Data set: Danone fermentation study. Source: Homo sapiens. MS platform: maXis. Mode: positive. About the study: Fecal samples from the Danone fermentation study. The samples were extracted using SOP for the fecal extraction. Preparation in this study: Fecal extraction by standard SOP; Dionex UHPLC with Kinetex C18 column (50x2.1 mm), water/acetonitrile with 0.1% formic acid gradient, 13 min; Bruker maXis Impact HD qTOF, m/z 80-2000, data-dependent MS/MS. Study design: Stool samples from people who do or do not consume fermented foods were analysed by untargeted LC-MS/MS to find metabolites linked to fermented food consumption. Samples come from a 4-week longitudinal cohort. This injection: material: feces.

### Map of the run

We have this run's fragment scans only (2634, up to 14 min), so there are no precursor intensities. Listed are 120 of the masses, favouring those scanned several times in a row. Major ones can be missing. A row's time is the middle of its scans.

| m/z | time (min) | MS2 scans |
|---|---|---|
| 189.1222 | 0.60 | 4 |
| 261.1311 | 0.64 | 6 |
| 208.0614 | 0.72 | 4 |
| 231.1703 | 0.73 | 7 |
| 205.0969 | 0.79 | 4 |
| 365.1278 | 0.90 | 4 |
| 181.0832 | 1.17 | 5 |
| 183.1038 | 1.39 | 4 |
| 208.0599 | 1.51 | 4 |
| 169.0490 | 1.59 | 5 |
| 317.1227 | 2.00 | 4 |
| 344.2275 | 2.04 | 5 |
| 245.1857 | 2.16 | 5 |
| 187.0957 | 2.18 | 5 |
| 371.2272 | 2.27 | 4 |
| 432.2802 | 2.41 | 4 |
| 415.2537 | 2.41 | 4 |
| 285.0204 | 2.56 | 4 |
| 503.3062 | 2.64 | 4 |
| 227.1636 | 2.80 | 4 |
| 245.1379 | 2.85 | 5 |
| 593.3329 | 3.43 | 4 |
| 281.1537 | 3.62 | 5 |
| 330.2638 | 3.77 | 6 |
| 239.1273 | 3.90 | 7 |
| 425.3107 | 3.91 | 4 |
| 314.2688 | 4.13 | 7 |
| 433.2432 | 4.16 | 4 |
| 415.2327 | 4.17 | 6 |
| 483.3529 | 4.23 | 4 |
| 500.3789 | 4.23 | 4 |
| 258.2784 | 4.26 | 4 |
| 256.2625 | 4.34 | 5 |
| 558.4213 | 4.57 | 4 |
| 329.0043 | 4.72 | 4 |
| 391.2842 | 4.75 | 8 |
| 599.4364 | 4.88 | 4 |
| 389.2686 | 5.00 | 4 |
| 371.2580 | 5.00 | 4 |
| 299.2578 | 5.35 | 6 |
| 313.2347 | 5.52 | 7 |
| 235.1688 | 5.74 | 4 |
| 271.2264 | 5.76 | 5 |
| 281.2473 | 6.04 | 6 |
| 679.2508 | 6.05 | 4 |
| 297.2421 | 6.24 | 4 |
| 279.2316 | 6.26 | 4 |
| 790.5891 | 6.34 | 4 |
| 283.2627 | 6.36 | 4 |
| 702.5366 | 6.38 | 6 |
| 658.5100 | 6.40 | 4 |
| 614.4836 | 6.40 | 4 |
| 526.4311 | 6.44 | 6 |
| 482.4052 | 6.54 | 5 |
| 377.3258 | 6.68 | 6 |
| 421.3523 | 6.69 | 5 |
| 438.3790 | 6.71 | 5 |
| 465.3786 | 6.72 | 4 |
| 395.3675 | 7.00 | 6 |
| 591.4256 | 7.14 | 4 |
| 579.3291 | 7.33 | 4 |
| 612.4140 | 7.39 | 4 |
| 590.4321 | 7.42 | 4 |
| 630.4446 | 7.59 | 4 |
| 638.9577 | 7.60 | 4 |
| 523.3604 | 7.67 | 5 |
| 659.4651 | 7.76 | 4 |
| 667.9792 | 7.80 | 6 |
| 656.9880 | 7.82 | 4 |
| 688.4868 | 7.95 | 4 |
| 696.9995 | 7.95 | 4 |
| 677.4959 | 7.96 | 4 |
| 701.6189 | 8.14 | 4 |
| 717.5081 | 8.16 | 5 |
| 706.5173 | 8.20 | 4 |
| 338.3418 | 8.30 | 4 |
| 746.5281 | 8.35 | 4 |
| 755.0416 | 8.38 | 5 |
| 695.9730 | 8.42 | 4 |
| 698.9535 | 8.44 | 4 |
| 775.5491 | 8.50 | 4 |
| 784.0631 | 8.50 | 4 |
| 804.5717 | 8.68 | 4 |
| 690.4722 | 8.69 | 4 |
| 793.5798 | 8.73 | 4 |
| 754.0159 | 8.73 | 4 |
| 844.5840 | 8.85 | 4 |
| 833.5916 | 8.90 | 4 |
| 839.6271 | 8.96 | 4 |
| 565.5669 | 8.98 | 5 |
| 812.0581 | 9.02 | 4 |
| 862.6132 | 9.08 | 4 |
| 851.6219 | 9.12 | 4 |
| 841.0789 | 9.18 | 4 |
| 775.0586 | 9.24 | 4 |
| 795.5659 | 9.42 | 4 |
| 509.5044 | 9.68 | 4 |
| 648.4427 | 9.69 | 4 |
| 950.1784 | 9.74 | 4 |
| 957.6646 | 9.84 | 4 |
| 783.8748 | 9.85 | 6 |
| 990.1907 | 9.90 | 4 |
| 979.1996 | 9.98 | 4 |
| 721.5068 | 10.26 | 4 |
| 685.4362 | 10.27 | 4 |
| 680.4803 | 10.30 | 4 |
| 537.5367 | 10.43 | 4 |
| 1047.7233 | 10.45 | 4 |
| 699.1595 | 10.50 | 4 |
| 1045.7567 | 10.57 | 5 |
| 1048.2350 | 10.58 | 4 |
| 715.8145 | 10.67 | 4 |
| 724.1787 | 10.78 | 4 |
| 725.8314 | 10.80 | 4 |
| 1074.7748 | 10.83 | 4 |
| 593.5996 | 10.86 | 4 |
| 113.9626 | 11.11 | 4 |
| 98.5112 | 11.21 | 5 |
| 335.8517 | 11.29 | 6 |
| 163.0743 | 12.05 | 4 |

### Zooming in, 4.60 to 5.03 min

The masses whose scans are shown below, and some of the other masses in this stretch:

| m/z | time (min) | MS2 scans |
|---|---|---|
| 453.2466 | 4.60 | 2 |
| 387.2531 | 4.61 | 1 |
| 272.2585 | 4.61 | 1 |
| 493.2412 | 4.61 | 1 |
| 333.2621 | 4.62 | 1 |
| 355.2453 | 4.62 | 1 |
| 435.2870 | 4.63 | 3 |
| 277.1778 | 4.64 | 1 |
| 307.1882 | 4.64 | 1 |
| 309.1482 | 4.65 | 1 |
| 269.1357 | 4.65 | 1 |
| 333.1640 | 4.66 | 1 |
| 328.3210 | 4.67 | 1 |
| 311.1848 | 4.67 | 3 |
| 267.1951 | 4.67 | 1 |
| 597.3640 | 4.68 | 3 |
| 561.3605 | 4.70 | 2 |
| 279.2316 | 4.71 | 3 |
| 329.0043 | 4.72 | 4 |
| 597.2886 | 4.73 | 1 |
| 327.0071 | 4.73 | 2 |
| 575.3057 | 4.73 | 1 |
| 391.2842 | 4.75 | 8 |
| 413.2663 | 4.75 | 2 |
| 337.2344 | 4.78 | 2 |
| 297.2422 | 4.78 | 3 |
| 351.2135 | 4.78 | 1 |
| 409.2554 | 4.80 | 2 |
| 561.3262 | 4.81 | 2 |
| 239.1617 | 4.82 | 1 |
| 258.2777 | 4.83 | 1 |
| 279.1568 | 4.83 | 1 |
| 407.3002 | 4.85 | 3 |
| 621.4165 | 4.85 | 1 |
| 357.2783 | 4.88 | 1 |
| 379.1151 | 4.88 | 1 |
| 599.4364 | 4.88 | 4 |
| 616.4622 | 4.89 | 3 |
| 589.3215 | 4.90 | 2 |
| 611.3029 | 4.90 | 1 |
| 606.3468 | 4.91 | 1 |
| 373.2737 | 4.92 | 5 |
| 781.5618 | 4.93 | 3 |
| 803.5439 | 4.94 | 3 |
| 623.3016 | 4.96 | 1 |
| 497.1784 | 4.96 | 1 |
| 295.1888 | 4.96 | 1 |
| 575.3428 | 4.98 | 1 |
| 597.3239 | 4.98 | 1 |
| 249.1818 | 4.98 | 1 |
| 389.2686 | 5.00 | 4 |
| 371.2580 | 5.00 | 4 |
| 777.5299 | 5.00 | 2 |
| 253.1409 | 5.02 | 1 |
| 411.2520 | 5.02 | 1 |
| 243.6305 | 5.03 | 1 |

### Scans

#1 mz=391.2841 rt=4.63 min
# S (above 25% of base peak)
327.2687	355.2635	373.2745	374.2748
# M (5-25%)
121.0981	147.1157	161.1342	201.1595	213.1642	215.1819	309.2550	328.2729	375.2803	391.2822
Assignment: Ion formula C24H39O4+; adduct and structure open. This scan alone may not settle the call.

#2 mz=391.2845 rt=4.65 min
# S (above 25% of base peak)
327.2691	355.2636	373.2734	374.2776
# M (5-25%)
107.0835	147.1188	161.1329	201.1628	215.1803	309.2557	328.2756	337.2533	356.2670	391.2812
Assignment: Ion formula C24H39O4+; adduct and structure open. This scan alone may not settle the call.

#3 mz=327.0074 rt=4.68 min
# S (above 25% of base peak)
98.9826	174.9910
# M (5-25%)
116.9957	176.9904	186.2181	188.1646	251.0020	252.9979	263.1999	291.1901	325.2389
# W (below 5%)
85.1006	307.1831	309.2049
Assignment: Ion formula C9H19Cl3O4P+; adduct and structure open. This scan alone may not settle the call. Some main peaks are unassigned, so the spectrum may be mixed.

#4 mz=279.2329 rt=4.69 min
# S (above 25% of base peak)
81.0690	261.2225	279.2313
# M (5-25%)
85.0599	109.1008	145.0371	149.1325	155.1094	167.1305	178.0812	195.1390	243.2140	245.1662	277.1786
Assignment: Ion formula C18H31O2+; adduct and structure open. This scan alone may not settle the call.

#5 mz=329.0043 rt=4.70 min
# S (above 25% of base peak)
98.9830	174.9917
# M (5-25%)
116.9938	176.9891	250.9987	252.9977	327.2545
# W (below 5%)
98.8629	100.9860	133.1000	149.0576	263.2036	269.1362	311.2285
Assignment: No formula scored well. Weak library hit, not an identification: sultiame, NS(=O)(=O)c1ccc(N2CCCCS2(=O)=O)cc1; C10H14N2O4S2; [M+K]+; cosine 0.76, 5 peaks.

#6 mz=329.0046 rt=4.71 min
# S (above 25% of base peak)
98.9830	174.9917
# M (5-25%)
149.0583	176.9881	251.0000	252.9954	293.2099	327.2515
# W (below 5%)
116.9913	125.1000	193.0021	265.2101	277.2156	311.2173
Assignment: Candidate ion formulas, none certain: C6H11N4O8P2+ 0.12. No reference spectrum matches.

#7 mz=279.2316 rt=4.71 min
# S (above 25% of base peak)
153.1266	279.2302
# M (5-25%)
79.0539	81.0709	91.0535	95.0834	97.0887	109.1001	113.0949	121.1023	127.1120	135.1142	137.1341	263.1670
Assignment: Ion formula C18H31O2+; adduct and structure open.

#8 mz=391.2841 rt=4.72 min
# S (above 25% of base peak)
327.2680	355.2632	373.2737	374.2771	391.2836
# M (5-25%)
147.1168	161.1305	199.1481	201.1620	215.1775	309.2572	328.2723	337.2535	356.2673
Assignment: Ion formula C24H39O4+; adduct and structure open. This scan alone may not settle the call.

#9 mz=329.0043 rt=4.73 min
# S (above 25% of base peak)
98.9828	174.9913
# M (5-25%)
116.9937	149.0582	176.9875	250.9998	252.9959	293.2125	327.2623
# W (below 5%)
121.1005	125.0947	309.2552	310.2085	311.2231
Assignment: Candidate ion formulas, none certain: C6H11N4O8P2+ 0.10. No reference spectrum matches.

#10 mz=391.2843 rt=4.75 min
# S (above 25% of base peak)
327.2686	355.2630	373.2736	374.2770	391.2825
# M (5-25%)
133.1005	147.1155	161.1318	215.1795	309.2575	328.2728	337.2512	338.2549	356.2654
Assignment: [M+H]+ of C24H38O4; best candidate, uncertain: 12-Ketolithocholic acid, CC(CCC(=O)O)C1CCC2C3CCC4CC(O)CCC4(C)C3CC(=O)C12C.
Chance of each structure for C24H38O4 [M+H]+: 12-Ketolithocholic acid, CC(CCC(=O)O)C1CCC2C3CCC4CC(O)CCC4(C)C3CC(=O)C12C, p=0.59; CC(CCC(=O)O)C1CCC2C3CCC4CCCCC4(C)C3C(=O)C(O)C12C, p=0.07; 3beta-Hydroxy-11-oxo-5beta-cholan-24-oic Acid, CC(CCC(=O)O)C1CCC2C3CCC4CC(O)CCC4(C)C3C(=O)CC12C, p=0.04; 3a,7k-chenodeoxy-cholic-acid, CC(CCC(=O)O)C1CCC2C3C(=O)CC4CC(O)CCC4(C)C3CCC12C, p=0.04; 7beta-Hydroxy-12-oxo-5beta-cholan-24-oic Acid, CC(CCC(=O)O)C1CCC2C3C(O)CC4CCCCC4(C)C3CC(=O)C12C, p=0.04; not listed, p=0.22
Fragment ions: 133.1005: C10H13+; 147.1155: C11H15+; 161.1318: C12H17+; 309.2575: C23H33+; 337.2512: C24H33O+ loss of 3 H2O; 355.2630: C24H35O2+ loss of 2 H2O; 373.2736: C24H37O3+ loss of H2O; 391.2825: C24H39O4+ (precursor)

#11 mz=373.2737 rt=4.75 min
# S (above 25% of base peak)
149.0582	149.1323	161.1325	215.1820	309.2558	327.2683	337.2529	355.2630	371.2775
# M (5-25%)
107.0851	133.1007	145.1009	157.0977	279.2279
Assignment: Precursor loses CH2O2 + H2O to 309.2558. Low-mass fragments fit 149.1323 C11H17+, 145.1009 C11H13+, 133.1007 C10H13+, 107.0851 C8H11+. No formula scored well. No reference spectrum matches.

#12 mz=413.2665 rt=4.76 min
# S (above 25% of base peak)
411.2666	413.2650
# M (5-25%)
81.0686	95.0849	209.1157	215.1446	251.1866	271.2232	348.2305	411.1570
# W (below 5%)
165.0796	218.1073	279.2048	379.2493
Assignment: Appears at about the same time as scan 10, and together they fit one molecule, C24H38O4, as [M+H]+ there and [M+Na]+ here. From this scan alone: Low-mass fragments fit 95.0849 C7H11+, 81.0686 C6H9+. No formula scored well. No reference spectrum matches.

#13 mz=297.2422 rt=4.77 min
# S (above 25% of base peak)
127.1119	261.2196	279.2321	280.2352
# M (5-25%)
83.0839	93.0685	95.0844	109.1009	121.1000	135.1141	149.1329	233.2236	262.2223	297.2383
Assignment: Ion formula C18H33O3+; adduct and structure open. This scan alone may not settle the call.

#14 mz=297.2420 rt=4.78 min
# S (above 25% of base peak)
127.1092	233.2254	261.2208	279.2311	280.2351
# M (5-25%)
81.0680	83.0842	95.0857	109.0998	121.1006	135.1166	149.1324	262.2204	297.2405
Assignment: Ion formula C18H33O3+; adduct and structure open.
Fragment ions: 83.0842: C6H11+; 95.0857: C7H11+; 109.0998: C8H13+ loss of C10H20O3; 121.1006: C9H13+ loss of C9H20O3; 135.1166: C10H15+ loss of C8H18O3; 149.1324: C11H17+ loss of C7H16O3; 233.2254: C17H29+ loss of CH2O2 + H2O; 261.2208: C18H29O+ loss of 2 H2O; 279.2311: C18H31O2+ loss of H2O; 297.2405: C18H33O3+ (precursor)

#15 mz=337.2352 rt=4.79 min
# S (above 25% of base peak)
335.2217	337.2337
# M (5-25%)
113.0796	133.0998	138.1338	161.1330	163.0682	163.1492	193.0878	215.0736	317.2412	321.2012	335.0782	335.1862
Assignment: Ion formula probably C18H34NaO4+. This scan alone may not settle the call.

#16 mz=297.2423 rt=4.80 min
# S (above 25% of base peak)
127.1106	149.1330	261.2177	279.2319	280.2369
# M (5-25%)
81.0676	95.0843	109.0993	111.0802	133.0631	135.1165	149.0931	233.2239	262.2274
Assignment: Ion formula C18H33O3+; adduct and structure open.

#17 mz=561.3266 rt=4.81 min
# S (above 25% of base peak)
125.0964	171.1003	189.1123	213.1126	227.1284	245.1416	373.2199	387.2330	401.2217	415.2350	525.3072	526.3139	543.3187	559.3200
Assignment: Ion formula C28H49O11+; adduct and structure open. This scan alone may not settle the call.

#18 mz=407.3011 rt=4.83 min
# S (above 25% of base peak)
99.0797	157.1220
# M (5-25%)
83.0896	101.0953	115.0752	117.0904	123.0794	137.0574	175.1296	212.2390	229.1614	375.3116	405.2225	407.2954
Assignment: Low-mass fragments fit 157.1220 C9H17O2+, 117.0904 C6H13O2+, 115.0752 C6H11O2+. Candidate ion formulas, none certain: C21H43O7+ 0.33; C22H39N4O3+ 0.16. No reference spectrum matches.

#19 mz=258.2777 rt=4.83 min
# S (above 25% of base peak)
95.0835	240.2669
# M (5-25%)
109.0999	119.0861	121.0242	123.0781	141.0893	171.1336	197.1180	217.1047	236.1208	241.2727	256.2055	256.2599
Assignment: Precursor loses H2O to 240.2669. Candidate ion formulas, none certain: C16H36NO+ 0.27. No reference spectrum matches.

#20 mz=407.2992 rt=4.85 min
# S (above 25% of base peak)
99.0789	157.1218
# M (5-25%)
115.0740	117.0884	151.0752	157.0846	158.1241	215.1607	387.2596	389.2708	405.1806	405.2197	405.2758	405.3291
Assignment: Ion formula probably C21H43O7+.
Chance of each structure: C=CCOCC(C)OCC(C)OCC(C)OCC(C)OCC(C)OCC(C)O as [M+H]+, p=0.21; PPG (7), CC(O)COC(C)COC(C)COC(C)COC(C)COC(C)COC(C)CO as [M+H-H2O]+, p=0.13; CCC(C)(C)C(=O)OCC(C)OCC(C)OCC(C)OCC(C)OCC(C)O as [M+H]+, p=0.06; C=C(C)OCC(C)OCC(C)OCC(C)OCC(C)OCC(C)OCC(C)O as [M+H]+ (in silico), p=0.04; not listed, p=0.56
Fragment ions: 99.0789: C6H11O+; 115.0740: C6H11O2+; 151.0752: C9H11O2+; 157.0846: C8H13O3+; 157.1218: C9H17O2+

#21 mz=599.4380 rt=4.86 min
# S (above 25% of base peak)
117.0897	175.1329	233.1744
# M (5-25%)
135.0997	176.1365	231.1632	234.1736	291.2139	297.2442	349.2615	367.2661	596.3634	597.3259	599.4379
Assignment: Ion formula C30H63O11+; adduct and structure open. This scan alone may not settle the call.
Fragment ions: 117.0897: C6H13O2+; 233.1744: C12H25O4+; 291.2139: C15H31O5+; 367.2661: C18H39O7+; 599.4379: C30H63O11+ (precursor)

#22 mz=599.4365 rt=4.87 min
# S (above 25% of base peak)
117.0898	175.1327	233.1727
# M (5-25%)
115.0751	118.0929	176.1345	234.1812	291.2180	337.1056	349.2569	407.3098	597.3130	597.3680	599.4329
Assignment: [M+H]+ of C30H62O11: PPG (10), CC(O)COC(C)COC(C)COC(C)COC(C)COC(C)COC(C)COC(C)COC(C)COC(C)CO, or an isomer much like it. Class: Organooxygen compounds.
Chance of each structure for C30H62O11 [M+H]+: PPG (10), CC(O)COC(C)COC(C)COC(C)COC(C)COC(C)COC(C)COC(C)COC(C)COC(C)CO, p=0.42; CC(O)COC(C)COC(C)COC(C)COC(C)COCC(C)OCC(C)OCC(C)OCC(C)OCC(C)O, p=0.13; not listed, p=0.45
Fragment ions: 115.0751: C6H11O2+; 117.0898: C6H13O2+; 175.1327: C9H19O3+; 233.1727: C12H25O4+; 349.2569: C18H37O6+; 599.4329: C30H63O11+ (precursor)

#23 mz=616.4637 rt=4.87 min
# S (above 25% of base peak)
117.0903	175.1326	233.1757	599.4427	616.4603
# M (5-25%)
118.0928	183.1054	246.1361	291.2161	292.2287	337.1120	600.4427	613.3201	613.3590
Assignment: Appears at about the same time as scan 22, and together they fit one molecule, C30H62O11, as [M+H]+ there and [M+NH4]+ here. So this ion is probably C30H66NO11+.

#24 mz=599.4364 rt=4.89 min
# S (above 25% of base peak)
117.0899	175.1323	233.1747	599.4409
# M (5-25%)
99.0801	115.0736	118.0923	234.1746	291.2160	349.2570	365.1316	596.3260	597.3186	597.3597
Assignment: [M+H]+ of C30H62O11: PPG (10), CC(O)COC(C)COC(C)COC(C)COC(C)COC(C)COC(C)COC(C)COC(C)COC(C)CO, or an isomer much like it. Class: Organooxygen compounds.
Chance of each structure for C30H62O11 [M+H]+: PPG (10), CC(O)COC(C)COC(C)COC(C)COC(C)COC(C)COC(C)COC(C)COC(C)COC(C)CO, p=0.43; CC(O)COC(C)COC(C)COC(C)COC(C)COCC(C)OCC(C)OCC(C)OCC(C)OCC(C)O, p=0.13; not listed, p=0.44
Fragment ions: 99.0801: C6H11O+; 117.0899: C6H13O2+; 175.1323: C9H19O3+; 291.2160: C15H31O5+; 349.2570: C18H37O6+

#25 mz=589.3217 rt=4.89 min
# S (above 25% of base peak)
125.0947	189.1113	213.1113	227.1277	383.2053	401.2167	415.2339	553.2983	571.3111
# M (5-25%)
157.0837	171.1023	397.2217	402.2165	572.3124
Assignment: Ion formula probably C29H49O12+.
Fragment ions: 125.0947: C8H13O+; 189.1113: C9H17O4+; 213.1113: C11H17O4+; 227.1277: C12H19O4+; 383.2053: C20H31O7+; 397.2217: C21H33O7+ loss of C8H16O5; 401.2167: C20H33O8+ loss of C9H16O4; 553.2983: C29H45O10+ loss of 2 H2O; 571.3111: C29H47O11+ loss of H2O

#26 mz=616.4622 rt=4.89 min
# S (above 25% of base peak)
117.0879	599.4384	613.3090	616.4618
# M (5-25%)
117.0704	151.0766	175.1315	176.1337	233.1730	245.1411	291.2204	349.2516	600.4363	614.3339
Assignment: Elutes with scan 22, and together they fit one molecule, C30H62O11, as [M+H]+ there and [M+NH4]+ here. The ion is then C30H66NO11+.

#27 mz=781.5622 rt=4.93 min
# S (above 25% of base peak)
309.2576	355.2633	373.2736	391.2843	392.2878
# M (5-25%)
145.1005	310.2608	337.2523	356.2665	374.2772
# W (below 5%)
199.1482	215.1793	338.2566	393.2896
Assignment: Ion formula C48H77O8+; adduct and structure open. This scan alone may not settle the call.

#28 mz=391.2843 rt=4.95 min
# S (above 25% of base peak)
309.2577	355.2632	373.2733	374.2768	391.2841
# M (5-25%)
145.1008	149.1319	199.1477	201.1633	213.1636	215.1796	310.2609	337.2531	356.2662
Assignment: Ion formula C24H39O4+; adduct and structure open. This scan alone may not settle the call.

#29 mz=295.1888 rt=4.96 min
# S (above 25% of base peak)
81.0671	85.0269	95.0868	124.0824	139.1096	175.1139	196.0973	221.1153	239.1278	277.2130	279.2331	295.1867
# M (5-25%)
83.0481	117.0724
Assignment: No formula scored well. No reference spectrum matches.

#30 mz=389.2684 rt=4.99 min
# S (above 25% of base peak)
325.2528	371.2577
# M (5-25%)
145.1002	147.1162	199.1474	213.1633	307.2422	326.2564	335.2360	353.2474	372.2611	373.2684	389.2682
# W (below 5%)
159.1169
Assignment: [M+H]+ of C24H36O4; a weak lead is 3,12-Diketocholanic acid, CC(CCC(=O)O)C1CCC2C3CCC4CC(=O)CCC4(C)C3CC(=O)C12C or something close to it. Class: Steroids and steroid derivatives.
Chance of each structure for C24H36O4 [M+H]+: 3,12-Diketocholanic acid, CC(CCC(=O)O)C1CCC2C3CCC4CC(=O)CCC4(C)C3CC(=O)C12C, p=0.32; 7,12-Dioxo-5beta-cholan-24-oic acid, CC(CCC(=O)O)C1CCC2C3C(=O)CC4CCCCC4(C)C3CC(=O)C12C, p=0.05; not listed, p=0.63
Fragment ions: 145.1002: C11H13+; 147.1162: C11H15+; 199.1474: C15H19+ loss of C9H18O4; 213.1633: C16H21+ loss of C8H16O4; 335.2360: C24H31O+ loss of 3 H2O; 353.2474: C24H33O2+ loss of 2 H2O; 371.2577: C24H35O3+ loss of H2O; 389.2682: C24H37O4+ (precursor)

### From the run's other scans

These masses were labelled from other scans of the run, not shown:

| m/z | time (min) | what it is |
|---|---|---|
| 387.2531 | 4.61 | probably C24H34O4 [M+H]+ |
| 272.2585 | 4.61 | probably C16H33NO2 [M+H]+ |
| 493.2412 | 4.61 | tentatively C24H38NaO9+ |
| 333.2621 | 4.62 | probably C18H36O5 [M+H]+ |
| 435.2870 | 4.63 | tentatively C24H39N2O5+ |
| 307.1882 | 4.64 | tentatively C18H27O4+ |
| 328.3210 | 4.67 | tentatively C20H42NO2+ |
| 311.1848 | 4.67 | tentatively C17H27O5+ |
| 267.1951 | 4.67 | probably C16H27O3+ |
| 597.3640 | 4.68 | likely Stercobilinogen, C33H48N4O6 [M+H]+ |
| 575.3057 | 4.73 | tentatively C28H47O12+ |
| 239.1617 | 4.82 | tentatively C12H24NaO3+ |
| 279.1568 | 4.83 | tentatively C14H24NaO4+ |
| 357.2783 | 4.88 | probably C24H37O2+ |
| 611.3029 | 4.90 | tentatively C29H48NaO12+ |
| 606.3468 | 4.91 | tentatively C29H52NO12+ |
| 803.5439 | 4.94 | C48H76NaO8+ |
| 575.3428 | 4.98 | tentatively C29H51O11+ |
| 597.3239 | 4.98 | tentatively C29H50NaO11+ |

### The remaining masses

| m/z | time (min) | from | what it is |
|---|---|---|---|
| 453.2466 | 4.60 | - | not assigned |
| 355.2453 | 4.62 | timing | probably [M+Na]+ of the molecule that gives 333.2621 (C18H36O5) |
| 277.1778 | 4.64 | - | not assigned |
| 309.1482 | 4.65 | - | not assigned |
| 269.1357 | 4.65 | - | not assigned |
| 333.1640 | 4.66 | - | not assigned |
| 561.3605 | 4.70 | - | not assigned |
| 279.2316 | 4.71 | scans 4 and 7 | probably C18H31O2+ |
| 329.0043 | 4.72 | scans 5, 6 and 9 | not assigned |
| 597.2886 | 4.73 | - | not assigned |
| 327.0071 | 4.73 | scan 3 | probably C9H19Cl3O4P+ (the spectrum may be mixed) |
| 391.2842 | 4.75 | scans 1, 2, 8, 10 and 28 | tentatively 12-Ketolithocholic acid, C24H38O4 [M+H]+ |
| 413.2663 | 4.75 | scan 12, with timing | probably [M+Na]+ of the molecule that gives 391.2842 (tentatively 12-Ketolithocholic acid) |
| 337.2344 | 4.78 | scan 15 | tentatively C18H34NaO4+ |
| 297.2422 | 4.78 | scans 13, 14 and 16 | probably C18H33O3+ |
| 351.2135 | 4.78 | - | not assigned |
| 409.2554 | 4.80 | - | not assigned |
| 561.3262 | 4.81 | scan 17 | probably C28H49O11+ |
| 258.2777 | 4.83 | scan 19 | not assigned |
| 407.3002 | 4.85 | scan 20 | tentatively C21H43O7+ |
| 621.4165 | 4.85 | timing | probably [M+Na]+ of the molecule that gives 599.4364 (PPG (10) or an isomer), usually a lab contaminant |
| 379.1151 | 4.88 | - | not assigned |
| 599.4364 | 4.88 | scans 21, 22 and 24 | PPG (10) or an isomer, C30H62O11 [M+H]+, usually a lab contaminant |
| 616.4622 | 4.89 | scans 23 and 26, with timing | probably [M+NH4]+ of the molecule that gives 599.4364 (PPG (10) or an isomer), usually a lab contaminant |
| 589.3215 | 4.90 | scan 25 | tentatively C29H49O12+ |
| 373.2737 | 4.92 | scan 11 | not assigned |
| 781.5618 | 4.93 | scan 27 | probably C48H77O8+ |
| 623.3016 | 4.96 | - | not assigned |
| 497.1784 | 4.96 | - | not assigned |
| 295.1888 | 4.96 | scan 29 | not assigned |
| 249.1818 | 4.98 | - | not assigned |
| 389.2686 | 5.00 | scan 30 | tentatively 3,12-Diketocholanic acid or an isomer, C24H36O4 [M+H]+ |
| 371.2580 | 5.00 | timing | probably [M+H-H2O]+ of the molecule that gives 389.2686 (tentatively 3,12-Diketocholanic acid or an isomer) |
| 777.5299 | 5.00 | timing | probably [2M+H]+ of the molecule that gives 389.2686 (tentatively 3,12-Diketocholanic acid or an isomer) |
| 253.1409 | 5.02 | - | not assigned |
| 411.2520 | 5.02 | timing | probably [M+Na]+ of the molecule that gives 389.2686 (tentatively 3,12-Diketocholanic acid or an isomer) |
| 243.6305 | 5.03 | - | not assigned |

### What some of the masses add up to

- At 4.62 min, 2 masses probably come from one molecule, C18H36O5: 333.2621 [M+H]+ and 355.2453 [M+Na]+.
- At 4.75 min, 2 masses probably come from one molecule, tentatively 12-Ketolithocholic acid (C24H38O4): 391.2842 [M+H]+ and 413.2663 [M+Na]+.
- At 4.88 min, 3 masses probably come from one molecule, PPG (10) or an isomer (C30H62O11), usually a lab contaminant: 599.4364 [M+H]+, 621.4165 [M+Na]+ and 616.4622 [M+NH4]+.
- At 5.00 min, 4 masses probably come from one molecule, tentatively 3,12-Diketocholanic acid or an isomer (C24H36O4): 389.2686 [M+H]+, 411.2520 [M+Na]+, 371.2580 [M+H-H2O]+ and 777.5299 [2M+H]+.